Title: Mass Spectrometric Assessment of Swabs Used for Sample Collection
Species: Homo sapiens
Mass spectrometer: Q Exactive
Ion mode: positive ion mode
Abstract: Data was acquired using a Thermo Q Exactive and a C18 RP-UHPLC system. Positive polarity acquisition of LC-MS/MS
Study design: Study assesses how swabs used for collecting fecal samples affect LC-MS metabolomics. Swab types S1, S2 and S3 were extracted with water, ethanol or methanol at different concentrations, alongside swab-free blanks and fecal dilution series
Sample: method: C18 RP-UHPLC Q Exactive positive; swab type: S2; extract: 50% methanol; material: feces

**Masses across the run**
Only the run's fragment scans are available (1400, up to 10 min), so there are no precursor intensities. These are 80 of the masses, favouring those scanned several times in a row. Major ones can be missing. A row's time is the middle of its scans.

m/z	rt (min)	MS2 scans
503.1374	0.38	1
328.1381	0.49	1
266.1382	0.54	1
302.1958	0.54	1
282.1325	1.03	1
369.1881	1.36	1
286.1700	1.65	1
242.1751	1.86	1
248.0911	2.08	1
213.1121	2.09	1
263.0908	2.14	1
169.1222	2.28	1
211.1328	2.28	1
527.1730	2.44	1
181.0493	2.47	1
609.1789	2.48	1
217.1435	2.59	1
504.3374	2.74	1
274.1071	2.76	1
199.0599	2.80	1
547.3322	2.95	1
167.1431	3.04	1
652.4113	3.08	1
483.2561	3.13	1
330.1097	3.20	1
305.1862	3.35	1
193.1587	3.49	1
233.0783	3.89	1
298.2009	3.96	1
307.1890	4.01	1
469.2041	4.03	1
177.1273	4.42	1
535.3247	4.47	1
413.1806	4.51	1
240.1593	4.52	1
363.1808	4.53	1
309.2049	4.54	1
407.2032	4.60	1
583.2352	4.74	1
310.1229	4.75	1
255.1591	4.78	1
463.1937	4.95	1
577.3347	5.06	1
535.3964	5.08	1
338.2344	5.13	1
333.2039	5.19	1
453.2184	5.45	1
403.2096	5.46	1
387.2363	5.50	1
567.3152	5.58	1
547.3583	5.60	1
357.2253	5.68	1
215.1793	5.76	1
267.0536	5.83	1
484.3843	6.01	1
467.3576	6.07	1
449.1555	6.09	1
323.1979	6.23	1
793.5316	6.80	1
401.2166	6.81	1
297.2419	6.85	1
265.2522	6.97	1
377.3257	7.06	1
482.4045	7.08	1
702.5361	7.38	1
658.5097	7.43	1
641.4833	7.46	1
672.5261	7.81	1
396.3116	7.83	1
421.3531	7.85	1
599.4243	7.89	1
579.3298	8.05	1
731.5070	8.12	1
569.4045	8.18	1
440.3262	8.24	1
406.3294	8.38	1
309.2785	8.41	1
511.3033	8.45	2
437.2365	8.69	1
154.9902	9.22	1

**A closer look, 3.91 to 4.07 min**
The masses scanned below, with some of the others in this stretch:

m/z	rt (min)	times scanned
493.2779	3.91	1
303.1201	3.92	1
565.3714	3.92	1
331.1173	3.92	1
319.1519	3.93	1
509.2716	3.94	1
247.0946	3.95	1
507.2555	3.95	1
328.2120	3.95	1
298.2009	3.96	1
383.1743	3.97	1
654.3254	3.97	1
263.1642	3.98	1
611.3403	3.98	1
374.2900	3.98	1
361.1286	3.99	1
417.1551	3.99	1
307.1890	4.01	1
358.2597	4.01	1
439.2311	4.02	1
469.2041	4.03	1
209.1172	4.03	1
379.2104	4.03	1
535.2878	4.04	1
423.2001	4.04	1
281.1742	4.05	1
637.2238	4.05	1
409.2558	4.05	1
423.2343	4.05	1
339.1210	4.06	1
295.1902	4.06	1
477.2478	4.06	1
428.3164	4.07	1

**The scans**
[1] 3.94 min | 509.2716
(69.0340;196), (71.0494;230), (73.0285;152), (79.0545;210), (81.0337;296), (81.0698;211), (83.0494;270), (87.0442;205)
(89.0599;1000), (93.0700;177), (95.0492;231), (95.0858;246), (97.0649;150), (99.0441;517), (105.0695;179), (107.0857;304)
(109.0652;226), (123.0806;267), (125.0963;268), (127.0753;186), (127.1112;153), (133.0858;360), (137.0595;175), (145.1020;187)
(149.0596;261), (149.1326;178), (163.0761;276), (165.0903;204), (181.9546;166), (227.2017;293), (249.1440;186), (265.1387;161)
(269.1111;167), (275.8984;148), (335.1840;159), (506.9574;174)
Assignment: Ion formula probably C25H42NaO9+. This ion alone may not settle the call. Estimated probability 0.73.
Annotated peaks: 69.0340 C4H5O+; 71.0494 C4H7O+; 73.0285 C3H5O2+; 79.0545 C6H7+; 81.0337 C5H5O+; 81.0698 C6H9+; 83.0494 C5H7O+; 87.0442 C4H7O2+; 89.0599 C4H9O2+; 93.0700 C7H9+; 95.0492 C6H7O+; 95.0858 C7H11+; 97.0649 C6H9O+; 99.0441 C5H7O2+; 105.0695 C8H9+; 107.0857 C8H11+; 109.0652 C7H9O+; 123.0806 C8H11O+; 125.0963 C8H13O+; 127.0753 C7H11O2+; 127.1112 C8H15O+; 133.0858 C6H13O3+; 137.0595 C8H9O2+; 145.1020 C11H13+; 149.0596 C9H9O2+; 149.1326 C11H17+; 163.0761 C10H11O2+; 165.0903 C10H13O2+; 227.2017 C14H27O2+

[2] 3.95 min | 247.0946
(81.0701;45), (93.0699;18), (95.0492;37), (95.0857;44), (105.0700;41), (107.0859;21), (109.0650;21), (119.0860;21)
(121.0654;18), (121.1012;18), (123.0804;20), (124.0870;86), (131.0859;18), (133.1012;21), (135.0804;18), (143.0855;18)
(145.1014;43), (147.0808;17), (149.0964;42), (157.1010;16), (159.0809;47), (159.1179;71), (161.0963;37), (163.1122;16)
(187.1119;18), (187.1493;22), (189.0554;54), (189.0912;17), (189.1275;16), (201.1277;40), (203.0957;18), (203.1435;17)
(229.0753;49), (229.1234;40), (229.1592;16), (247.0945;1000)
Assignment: Ion formula probably C12H16NaO4+. A better scan would help confirm this. Estimated probability 0.74.
Annotated peaks: 81.0701 C6H9+; 93.0699 C7H9+; 95.0492 C6H7O+; 95.0857 C7H11+; 105.0700 C8H9+; 107.0859 C8H11+; 109.0650 C7H9O+; 119.0860 C9H11+; 121.0654 C8H9O+; 121.1012 C9H13+; 123.0804 C8H11O+; 131.0859 C10H11+; 133.1012 C10H13+; 135.0804 C9H11O+; 143.0855 C11H11+; 145.1014 C11H13+; 147.0808 C10H11O+; 149.0964 C10H13O+; 159.0809 C11H11O+; 161.0963 C11H13O+; 163.1122 C11H15O+; 189.0912 C12H13O2+; 247.0945 precursor

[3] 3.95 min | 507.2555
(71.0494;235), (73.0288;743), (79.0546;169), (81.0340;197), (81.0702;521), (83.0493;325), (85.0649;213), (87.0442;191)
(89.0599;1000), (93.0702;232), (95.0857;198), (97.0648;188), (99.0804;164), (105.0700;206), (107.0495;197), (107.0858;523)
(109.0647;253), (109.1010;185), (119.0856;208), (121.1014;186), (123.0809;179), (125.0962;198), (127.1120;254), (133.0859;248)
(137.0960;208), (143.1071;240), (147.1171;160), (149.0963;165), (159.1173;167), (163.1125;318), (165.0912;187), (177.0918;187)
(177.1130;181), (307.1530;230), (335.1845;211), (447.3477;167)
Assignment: Small ions: 163.1125 C11H15O+, 159.1173 C12H15+, 149.0963 C10H13O+, 147.1171 C11H15+, 143.1071 C8H15O2+, 133.0859 C6H13O3+, 127.1120 C8H15O+, 125.0962 C8H13O+, 123.0809 C8H11O+, 121.1014 C9H13+, 119.0856 C9H11+, 109.1010 C8H13+, 107.0858 C8H11+, 107.0495 C7H7O+, 105.0700 C8H9+, 99.0804 C6H11O+, 97.0648 C6H9O+, 95.0857 C7H11+, 93.0702 C7H9+, 89.0599 C4H9O2+, 87.0442 C4H7O2+, 85.0649 C5H9O+, 83.0493 C5H7O+, 81.0702 C6H9+, 81.0340 C5H5O+, 79.0546 C6H7+, 73.0288 C3H5O2+, 71.0494 C4H7O+. Tentative formulas, best first: C22H39N2O11+, score 0.25.

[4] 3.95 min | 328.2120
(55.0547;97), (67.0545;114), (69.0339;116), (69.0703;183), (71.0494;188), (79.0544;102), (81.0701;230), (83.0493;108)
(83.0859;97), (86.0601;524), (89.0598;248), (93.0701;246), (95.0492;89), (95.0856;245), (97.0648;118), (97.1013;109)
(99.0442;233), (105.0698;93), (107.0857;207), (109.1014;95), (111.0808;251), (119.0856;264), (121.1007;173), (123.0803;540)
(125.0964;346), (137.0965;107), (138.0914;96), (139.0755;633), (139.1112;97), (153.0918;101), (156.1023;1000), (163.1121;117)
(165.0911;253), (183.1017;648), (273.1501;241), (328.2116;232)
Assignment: Ion formula C17H30NO5+; adduct and structure open. Estimated probability 0.95.
Annotated peaks: 55.0547 C4H7+; 67.0545 C5H7+; 69.0339 C4H5O+; 69.0703 C5H9+; 71.0494 C4H7O+; 79.0544 C6H7+; 81.0701 C6H9+; 83.0493 C5H7O+; 83.0859 C6H11+; 93.0701 C7H9+; 95.0492 C6H7O+; 95.0856 C7H11+; 97.0648 C6H9O+; 97.1013 C7H13+; 99.0442 C5H7O2+; 105.0698 C8H9+; 107.0857 C8H11+; 109.1014 C8H13+; 111.0808 C7H11O+; 119.0856 C9H11+; 121.1007 C9H13+; 123.0803 C8H11O+; 125.0964 C8H13O+; 137.0965 C9H13O+; 139.0755 C8H11O2+; 139.1112 C9H15O+; 153.0918 C9H13O2+; 156.1023 C8H14NO2+; 163.1121 C11H15O+; 165.0911 C10H13O2+; 183.1017 C10H15O3+; 328.2116 precursor

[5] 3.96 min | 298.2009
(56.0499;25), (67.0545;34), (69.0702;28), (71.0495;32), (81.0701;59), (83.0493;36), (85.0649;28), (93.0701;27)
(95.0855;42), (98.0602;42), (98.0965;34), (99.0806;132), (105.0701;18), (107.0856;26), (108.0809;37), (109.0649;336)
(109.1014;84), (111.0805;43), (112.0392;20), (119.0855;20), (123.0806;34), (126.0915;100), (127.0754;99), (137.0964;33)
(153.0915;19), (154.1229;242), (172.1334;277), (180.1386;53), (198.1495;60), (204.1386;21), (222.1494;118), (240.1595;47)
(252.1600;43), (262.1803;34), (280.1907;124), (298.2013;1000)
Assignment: Ion formula C16H28NO4+; adduct and structure open. Estimated probability 1.00.
Annotated peaks: 56.0499 C3H6N+; 67.0545 C5H7+; 69.0702 C5H9+; 71.0495 C4H7O+; 81.0701 C6H9+; 83.0493 C5H7O+; 85.0649 C5H9O+; 93.0701 C7H9+; 95.0855 C7H11+; 98.0602 C5H8NO+; 98.0965 C6H12N+; 99.0806 C6H11O+; 105.0701 C8H9+; 107.0856 C8H11+; 108.0809 C7H10N+; 109.0649 C7H9O+; 109.1014 C8H13+; 111.0805 C7H11O+; 112.0392 C5H6NO2+; 119.0855 C9H11+; 123.0806 C8H11O+; 126.0915 C7H12NO+; 127.0754 C7H11O2+; 137.0964 C9H13O+; 153.0915 C9H13O2+; 154.1229 C9H16NO+; 172.1334 C9H18NO2+; 180.1386 C11H18NO+; 198.1495 C11H20NO2+; 204.1386 C13H18NO+; 222.1494 C13H20NO2+; 240.1595 C13H22NO3+; 252.1600 C14H22NO3+; 262.1803 C16H24NO2+; 280.1907 C16H26NO3+; 298.2013 precursor

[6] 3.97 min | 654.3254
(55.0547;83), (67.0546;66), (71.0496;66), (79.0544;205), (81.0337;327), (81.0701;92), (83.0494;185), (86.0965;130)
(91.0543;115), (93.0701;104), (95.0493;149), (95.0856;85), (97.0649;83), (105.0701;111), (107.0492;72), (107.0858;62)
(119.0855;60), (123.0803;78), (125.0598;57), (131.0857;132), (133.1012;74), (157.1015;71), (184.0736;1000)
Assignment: Small ions: 157.1015 C12H13+, 133.1012 C10H13+, 131.0857 C10H11+, 125.0598 C7H9O2+, 119.0855 C9H11+, 107.0858 C8H11+, 107.0492 C7H7O+, 105.0701 C8H9+, 97.0649 C6H9O+, 95.0856 C7H11+, 95.0493 C6H7O+, 93.0701 C7H9+, 91.0543 C7H7+, 86.0965 C5H12N+, 83.0494 C5H7O+, 81.0701 C6H9+, 81.0337 C5H5O+, 79.0544 C6H7+, 71.0496 C4H7O+, 67.0546 C5H7+, 55.0547 C4H7+. Tentative formulas, best first: C36H48NO10+, score 0.23.

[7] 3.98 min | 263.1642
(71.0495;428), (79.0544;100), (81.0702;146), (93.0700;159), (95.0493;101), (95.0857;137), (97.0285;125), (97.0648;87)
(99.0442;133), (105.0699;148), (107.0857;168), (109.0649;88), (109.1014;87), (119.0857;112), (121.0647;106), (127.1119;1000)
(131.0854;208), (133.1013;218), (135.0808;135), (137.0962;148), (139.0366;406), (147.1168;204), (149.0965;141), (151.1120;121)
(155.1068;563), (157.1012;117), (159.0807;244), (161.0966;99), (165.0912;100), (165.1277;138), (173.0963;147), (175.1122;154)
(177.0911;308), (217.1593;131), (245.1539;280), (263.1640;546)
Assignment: Ion formula C16H23O3+; adduct and structure open. Estimated probability 1.00.
Annotated peaks: 71.0495 C4H7O+; 79.0544 C6H7+; 81.0702 C6H9+; 93.0700 C7H9+; 95.0493 C6H7O+; 95.0857 C7H11+; 97.0285 C5H5O2+; 97.0648 C6H9O+; 99.0442 C5H7O2+; 105.0699 C8H9+; 107.0857 C8H11+; 109.0649 C7H9O+; 109.1014 C8H13+; 119.0857 C9H11+; 121.0647 C8H9O+; 127.1119 C8H15O+; 131.0854 C10H11+; 133.1013 C10H13+; 135.0808 C9H11O+; 137.0962 C9H13O+; 147.1168 C11H15+; 149.0965 C10H13O+; 151.1120 C10H15O+; 155.1068 C9H15O2+; 157.1012 C12H13+; 159.0807 C11H11O+; 161.0966 C11H13O+; 165.0912 C10H13O2+; 165.1277 C11H17O+; 173.0963 C12H13O+; 175.1122 C12H15O+; 177.0911 C11H13O2+; 217.1593 C15H21O+; 245.1539 C16H21O2+; 263.1640 precursor

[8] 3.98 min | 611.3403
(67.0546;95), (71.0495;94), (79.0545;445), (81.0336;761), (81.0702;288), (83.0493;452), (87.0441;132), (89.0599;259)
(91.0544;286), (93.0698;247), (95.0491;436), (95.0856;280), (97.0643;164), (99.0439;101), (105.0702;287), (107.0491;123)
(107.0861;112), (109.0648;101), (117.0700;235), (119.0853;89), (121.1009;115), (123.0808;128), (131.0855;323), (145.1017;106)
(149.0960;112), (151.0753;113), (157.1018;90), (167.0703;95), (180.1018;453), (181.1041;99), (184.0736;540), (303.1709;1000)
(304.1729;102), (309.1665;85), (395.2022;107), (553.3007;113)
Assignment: Small ions: 157.1018 C12H13+, 145.1017 C11H13+, 131.0855 C10H11+, 123.0808 C8H11O+, 121.1009 C9H13+, 119.0853 C9H11+, 117.0700 C9H9+, 107.0861 C8H11+, 105.0702 C8H9+, 95.0856 C7H11+, 95.0491 C6H7O+, 93.0698 C7H9+, 91.0544 C7H7+, 89.0599 C4H9O2+, 87.0441 C4H7O2+, 83.0493 C5H7O+, 81.0702 C6H9+, 81.0336 C5H5O+, 79.0545 C6H7+, 71.0495 C4H7O+, 67.0546 C5H7+.

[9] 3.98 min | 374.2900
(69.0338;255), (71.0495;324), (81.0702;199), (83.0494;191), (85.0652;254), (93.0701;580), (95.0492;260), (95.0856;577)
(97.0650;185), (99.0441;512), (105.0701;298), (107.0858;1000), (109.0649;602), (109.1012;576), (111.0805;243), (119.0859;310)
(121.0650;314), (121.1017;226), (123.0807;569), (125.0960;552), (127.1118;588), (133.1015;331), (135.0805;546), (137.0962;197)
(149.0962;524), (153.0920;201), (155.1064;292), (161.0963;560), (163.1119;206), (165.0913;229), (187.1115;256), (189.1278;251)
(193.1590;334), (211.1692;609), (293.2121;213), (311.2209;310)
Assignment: Tentative formulas, best first: C20H40NO5+, score 0.88. Assuming C20H40NO5+: fragments: 311.2209 C18H31O4+, 293.2121 C18H29O3+, 211.1692 C13H23O2+, 193.1590 C13H21O+, 189.1278 C13H17O+, 187.1115 C13H15O+, 165.0913 C10H13O2+, 163.1119 C11H15O+, 161.0963 C11H13O+, 155.1064 C9H15O2+, 153.0920 C9H13O2+, 149.0962 C10H13O+, 137.0962 C9H13O+, 135.0805 C9H11O+, 133.1015 C10H13+, 127.1118 C8H15O+, 125.0960 C8H13O+, 123.0807 C8H11O+, 121.1017 C9H13+, 121.0650 C8H9O+, 119.0859 C9H11+, 111.0805 C7H11O+, 109.1012 C8H13+, 109.0649 C7H9O+, 107.0858 C8H11+, 105.0701 C8H9+, 99.0441 C5H7O2+, 97.0650 C6H9O+, 95.0856 C7H11+, 95.0492 C6H7O+, 93.0701 C7H9+, 85.0652 C5H9O+, 83.0494 C5H7O+, 81.0702 C6H9+, 71.0495 C4H7O+, 69.0338 C4H5O+.

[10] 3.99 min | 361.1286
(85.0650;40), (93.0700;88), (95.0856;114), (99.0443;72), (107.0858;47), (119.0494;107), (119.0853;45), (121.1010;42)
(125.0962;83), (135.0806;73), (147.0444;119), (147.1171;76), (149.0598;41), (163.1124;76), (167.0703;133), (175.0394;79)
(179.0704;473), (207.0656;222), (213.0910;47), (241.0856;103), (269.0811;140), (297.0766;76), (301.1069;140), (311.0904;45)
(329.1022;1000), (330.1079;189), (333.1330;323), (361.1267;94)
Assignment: Ion C19H21O7+, likely [M+H]+ of C19H20O7; structure open. Estimated probability 0.75.
Annotated peaks: 85.0650 C5H9O+; 93.0700 C7H9+; 95.0856 C7H11+; 99.0443 C5H7O2+; 107.0858 C8H11+; 119.0494 C8H7O+; 119.0853 C9H11+; 121.1010 C9H13+; 125.0962 C8H13O+; 135.0806 C9H11O+; 147.0444 C9H7O2+; 147.1171 C11H15+; 149.0598 C9H9O2+; 163.1124 C11H15O+; 167.0703 C9H11O3+; 175.0394 C10H7O3+; 179.0704 C10H11O3+; 207.0656 C11H11O4+; 213.0910 C14H13O2+; 241.0856 C15H13O3+; 269.0811 C16H13O4+; 297.0766 C17H13O5+; 301.1069 C17H17O5+; 311.0904 C18H15O5+; 329.1022 C18H17O6+; 333.1330 C18H21O6+; 361.1267 precursor

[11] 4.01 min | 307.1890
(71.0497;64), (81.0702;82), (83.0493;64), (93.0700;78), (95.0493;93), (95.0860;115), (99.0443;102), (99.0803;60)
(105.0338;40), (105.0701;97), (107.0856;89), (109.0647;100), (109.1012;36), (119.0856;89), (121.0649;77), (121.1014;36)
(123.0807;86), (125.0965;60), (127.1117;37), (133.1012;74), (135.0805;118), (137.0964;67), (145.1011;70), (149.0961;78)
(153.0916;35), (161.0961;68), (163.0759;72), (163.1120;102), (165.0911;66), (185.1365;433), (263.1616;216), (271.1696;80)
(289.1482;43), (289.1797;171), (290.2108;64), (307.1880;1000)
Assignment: Losses from the precursor: H2O to 289.1797. Small ions: 163.1120 C11H15O+, 153.0916 C9H13O2+, 145.1011 C11H13+, 137.0964 C9H13O+, 135.0805 C9H11O+, 133.1012 C10H13+, 125.0965 C8H13O+, 123.0807 C8H11O+, 121.1014 C9H13+, 121.0649 C8H9O+, 119.0856 C9H11+, 109.1012 C8H13+, 107.0856 C8H11+, 105.0701 C8H9+, 99.0443 C5H7O2+, 95.0860 C7H11+, 95.0493 C6H7O+, 93.0700 C7H9+, 83.0493 C5H7O+, 81.0702 C6H9+, 71.0497 C4H7O+.

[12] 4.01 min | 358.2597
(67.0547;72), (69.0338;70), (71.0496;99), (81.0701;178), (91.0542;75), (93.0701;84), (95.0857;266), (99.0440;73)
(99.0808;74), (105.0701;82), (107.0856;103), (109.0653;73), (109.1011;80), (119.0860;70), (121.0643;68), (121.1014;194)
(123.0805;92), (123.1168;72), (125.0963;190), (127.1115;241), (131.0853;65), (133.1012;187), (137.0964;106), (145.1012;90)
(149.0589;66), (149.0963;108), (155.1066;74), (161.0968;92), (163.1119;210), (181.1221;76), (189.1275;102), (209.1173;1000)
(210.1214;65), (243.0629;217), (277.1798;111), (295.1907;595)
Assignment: Ion formula probably C19H36NO5+. Estimated probability 0.64.
Annotated peaks: 67.0547 C5H7+; 69.0338 C4H5O+; 71.0496 C4H7O+; 81.0701 C6H9+; 91.0542 C7H7+; 93.0701 C7H9+; 95.0857 C7H11+; 99.0440 C5H7O2+; 99.0808 C6H11O+; 105.0701 C8H9+; 107.0856 C8H11+; 109.0653 C7H9O+; 109.1011 C8H13+; 119.0860 C9H11+; 121.0643 C8H9O+; 121.1014 C9H13+; 123.0805 C8H11O+; 123.1168 C9H15+; 125.0963 C8H13O+; 127.1115 C8H15O+; 131.0853 C10H11+; 133.1012 C10H13+; 137.0964 C9H13O+; 145.1012 C11H13+; 149.0589 C9H9O2+; 149.0963 C10H13O+; 155.1066 C9H15O2+; 161.0968 C11H13O+; 163.1119 C11H15O+; 181.1221 C11H17O2+; 189.1275 C13H17O+; 277.1798 C17H25O3+; 295.1907 C17H27O4+

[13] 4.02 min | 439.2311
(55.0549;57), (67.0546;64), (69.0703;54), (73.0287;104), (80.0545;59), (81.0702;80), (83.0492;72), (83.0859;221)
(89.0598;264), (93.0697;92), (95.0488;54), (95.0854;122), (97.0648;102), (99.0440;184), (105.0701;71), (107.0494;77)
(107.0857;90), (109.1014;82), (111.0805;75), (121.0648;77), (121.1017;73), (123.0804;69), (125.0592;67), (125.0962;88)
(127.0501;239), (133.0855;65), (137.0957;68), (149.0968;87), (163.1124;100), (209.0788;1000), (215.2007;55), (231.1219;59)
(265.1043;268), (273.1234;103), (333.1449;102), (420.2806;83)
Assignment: Small ions: 163.1124 C11H15O+, 149.0968 C10H13O+, 127.0501 C5H7N2O2+, 125.0962 C8H13O+, 123.0804 C8H11O+, 121.1017 C9H13+, 121.0648 C8H9O+, 111.0805 C7H11O+, 109.1014 C8H13+, 107.0857 C8H11+, 107.0494 C7H7O+, 105.0701 C8H9+, 97.0648 C6H9O+, 95.0854 C7H11+, 93.0697 C7H9+, 89.0598 C4H9O2+, 83.0859 C6H11+, 83.0492 C5H7O+, 81.0702 C6H9+, 73.0287 C3H5O2+, 69.0703 C5H9+, 67.0546 C5H7+, 55.0549 C4H7+.

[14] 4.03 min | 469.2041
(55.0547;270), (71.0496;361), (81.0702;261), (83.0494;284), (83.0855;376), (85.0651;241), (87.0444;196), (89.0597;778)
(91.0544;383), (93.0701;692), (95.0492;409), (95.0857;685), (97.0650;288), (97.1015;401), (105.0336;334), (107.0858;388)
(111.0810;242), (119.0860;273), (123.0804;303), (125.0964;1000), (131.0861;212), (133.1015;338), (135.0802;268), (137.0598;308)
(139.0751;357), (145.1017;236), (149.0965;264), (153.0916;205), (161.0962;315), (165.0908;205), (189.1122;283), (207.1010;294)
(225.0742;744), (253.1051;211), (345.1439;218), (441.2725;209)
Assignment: Small ions: 153.0916 C9H13O2+, 149.0965 C10H13O+, 145.1017 C11H13+, 133.1015 C10H13+, 131.0861 C10H11+, 125.0964 C8H13O+, 119.0860 C9H11+, 111.0810 C7H11O+, 107.0858 C8H11+, 97.1015 C7H13+, 97.0650 C6H9O+, 95.0857 C7H11+, 95.0492 C6H7O+, 93.0701 C7H9+, 91.0544 C7H7+, 89.0597 C4H9O2+, 87.0444 C4H7O2+, 85.0651 C5H9O+, 83.0855 C6H11+, 83.0494 C5H7O+, 81.0702 C6H9+, 71.0496 C4H7O+, 55.0547 C4H7+. Tentative formulas, best first: C21H34NaO10+, score 0.32.

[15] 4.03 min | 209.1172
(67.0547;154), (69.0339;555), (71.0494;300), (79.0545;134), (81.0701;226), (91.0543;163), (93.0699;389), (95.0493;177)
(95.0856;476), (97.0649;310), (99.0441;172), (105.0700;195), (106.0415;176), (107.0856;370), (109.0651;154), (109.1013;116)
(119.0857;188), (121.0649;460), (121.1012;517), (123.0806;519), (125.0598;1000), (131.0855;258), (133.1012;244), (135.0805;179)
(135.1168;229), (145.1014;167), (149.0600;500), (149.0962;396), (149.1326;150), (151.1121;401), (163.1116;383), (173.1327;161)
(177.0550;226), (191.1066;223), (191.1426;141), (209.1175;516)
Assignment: Ion formula C12H17O3+; adduct and structure open. Estimated probability 1.00.
Annotated peaks: 67.0547 C5H7+; 69.0339 C4H5O+; 71.0494 C4H7O+; 79.0545 C6H7+; 81.0701 C6H9+; 91.0543 C7H7+; 93.0699 C7H9+; 95.0493 C6H7O+; 95.0856 C7H11+; 97.0649 C6H9O+; 99.0441 C5H7O2+; 105.0700 C8H9+; 106.0415 C7H6O+•; 107.0856 C8H11+; 109.0651 C7H9O+; 109.1013 C8H13+; 119.0857 C9H11+; 121.0649 C8H9O+; 121.1012 C9H13+; 123.0806 C8H11O+; 125.0598 C7H9O2+; 131.0855 C10H11+; 133.1012 C10H13+; 135.0805 C9H11O+; 135.1168 C10H15+; 145.1014 C11H13+; 149.0600 C9H9O2+; 149.0962 C10H13O+; 151.1121 C10H15O+; 163.1116 C11H15O+; 191.1066 C12H15O2+; 209.1175 precursor

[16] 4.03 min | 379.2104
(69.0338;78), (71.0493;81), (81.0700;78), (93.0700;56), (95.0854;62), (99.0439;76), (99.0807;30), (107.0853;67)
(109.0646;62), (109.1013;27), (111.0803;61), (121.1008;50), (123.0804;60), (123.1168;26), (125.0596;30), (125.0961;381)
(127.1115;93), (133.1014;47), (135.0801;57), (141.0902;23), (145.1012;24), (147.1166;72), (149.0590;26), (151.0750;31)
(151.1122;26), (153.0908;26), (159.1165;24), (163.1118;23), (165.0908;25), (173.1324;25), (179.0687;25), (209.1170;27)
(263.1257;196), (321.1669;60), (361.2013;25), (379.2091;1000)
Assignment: Ion formula probably C19H32NaO6+. This ion alone may not settle the call. Estimated probability 0.52.
Annotated peaks: 69.0338 C4H5O+; 71.0493 C4H7O+; 81.0700 C6H9+; 93.0700 C7H9+; 95.0854 C7H11+; 99.0439 C5H7O2+; 99.0807 C6H11O+; 107.0853 C8H11+; 109.0646 C7H9O+; 109.1013 C8H13+; 111.0803 C7H11O+; 121.1008 C9H13+; 123.0804 C8H11O+; 123.1168 C9H15+; 125.0596 C7H9O2+; 125.0961 C8H13O+; 127.1115 C8H15O+; 133.1014 C10H13+; 135.0801 C9H11O+; 141.0902 C8H13O2+; 145.1012 C11H13+; 147.1166 C11H15+; 149.0590 C9H9O2+; 151.0750 C9H11O2+; 151.1122 C10H15O+; 153.0908 C9H13O2+; 159.1165 C12H15+; 163.1118 C11H15O+; 165.0908 C10H13O2+; 173.1324 C13H17+; 179.0687 C8H12NaO3+; 209.1170 C12H17O3+; 263.1257 C13H20NaO4+; 321.1669 C16H26NaO5+; 379.2091 precursor

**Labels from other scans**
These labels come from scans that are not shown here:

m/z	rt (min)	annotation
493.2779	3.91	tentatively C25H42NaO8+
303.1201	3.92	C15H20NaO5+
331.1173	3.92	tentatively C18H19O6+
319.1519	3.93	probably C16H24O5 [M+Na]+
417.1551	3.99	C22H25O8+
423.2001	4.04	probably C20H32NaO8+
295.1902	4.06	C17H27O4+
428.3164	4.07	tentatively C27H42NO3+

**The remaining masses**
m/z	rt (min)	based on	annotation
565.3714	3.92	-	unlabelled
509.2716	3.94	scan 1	tentatively C25H42NaO9+
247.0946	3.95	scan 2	tentatively C12H16NaO4+
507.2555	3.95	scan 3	unlabelled
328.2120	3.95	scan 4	C17H30NO5+
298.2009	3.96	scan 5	C16H28NO4+
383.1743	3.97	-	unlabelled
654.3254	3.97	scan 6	unlabelled
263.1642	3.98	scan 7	C16H23O3+
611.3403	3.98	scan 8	unlabelled
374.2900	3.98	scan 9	unlabelled
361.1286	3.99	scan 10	probably C19H20O7 [M+H]+
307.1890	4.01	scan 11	unlabelled
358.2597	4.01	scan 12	tentatively C19H36NO5+
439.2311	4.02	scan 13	unlabelled
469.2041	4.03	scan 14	unlabelled
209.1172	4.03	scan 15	C12H17O3+
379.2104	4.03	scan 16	tentatively C19H32NaO6+
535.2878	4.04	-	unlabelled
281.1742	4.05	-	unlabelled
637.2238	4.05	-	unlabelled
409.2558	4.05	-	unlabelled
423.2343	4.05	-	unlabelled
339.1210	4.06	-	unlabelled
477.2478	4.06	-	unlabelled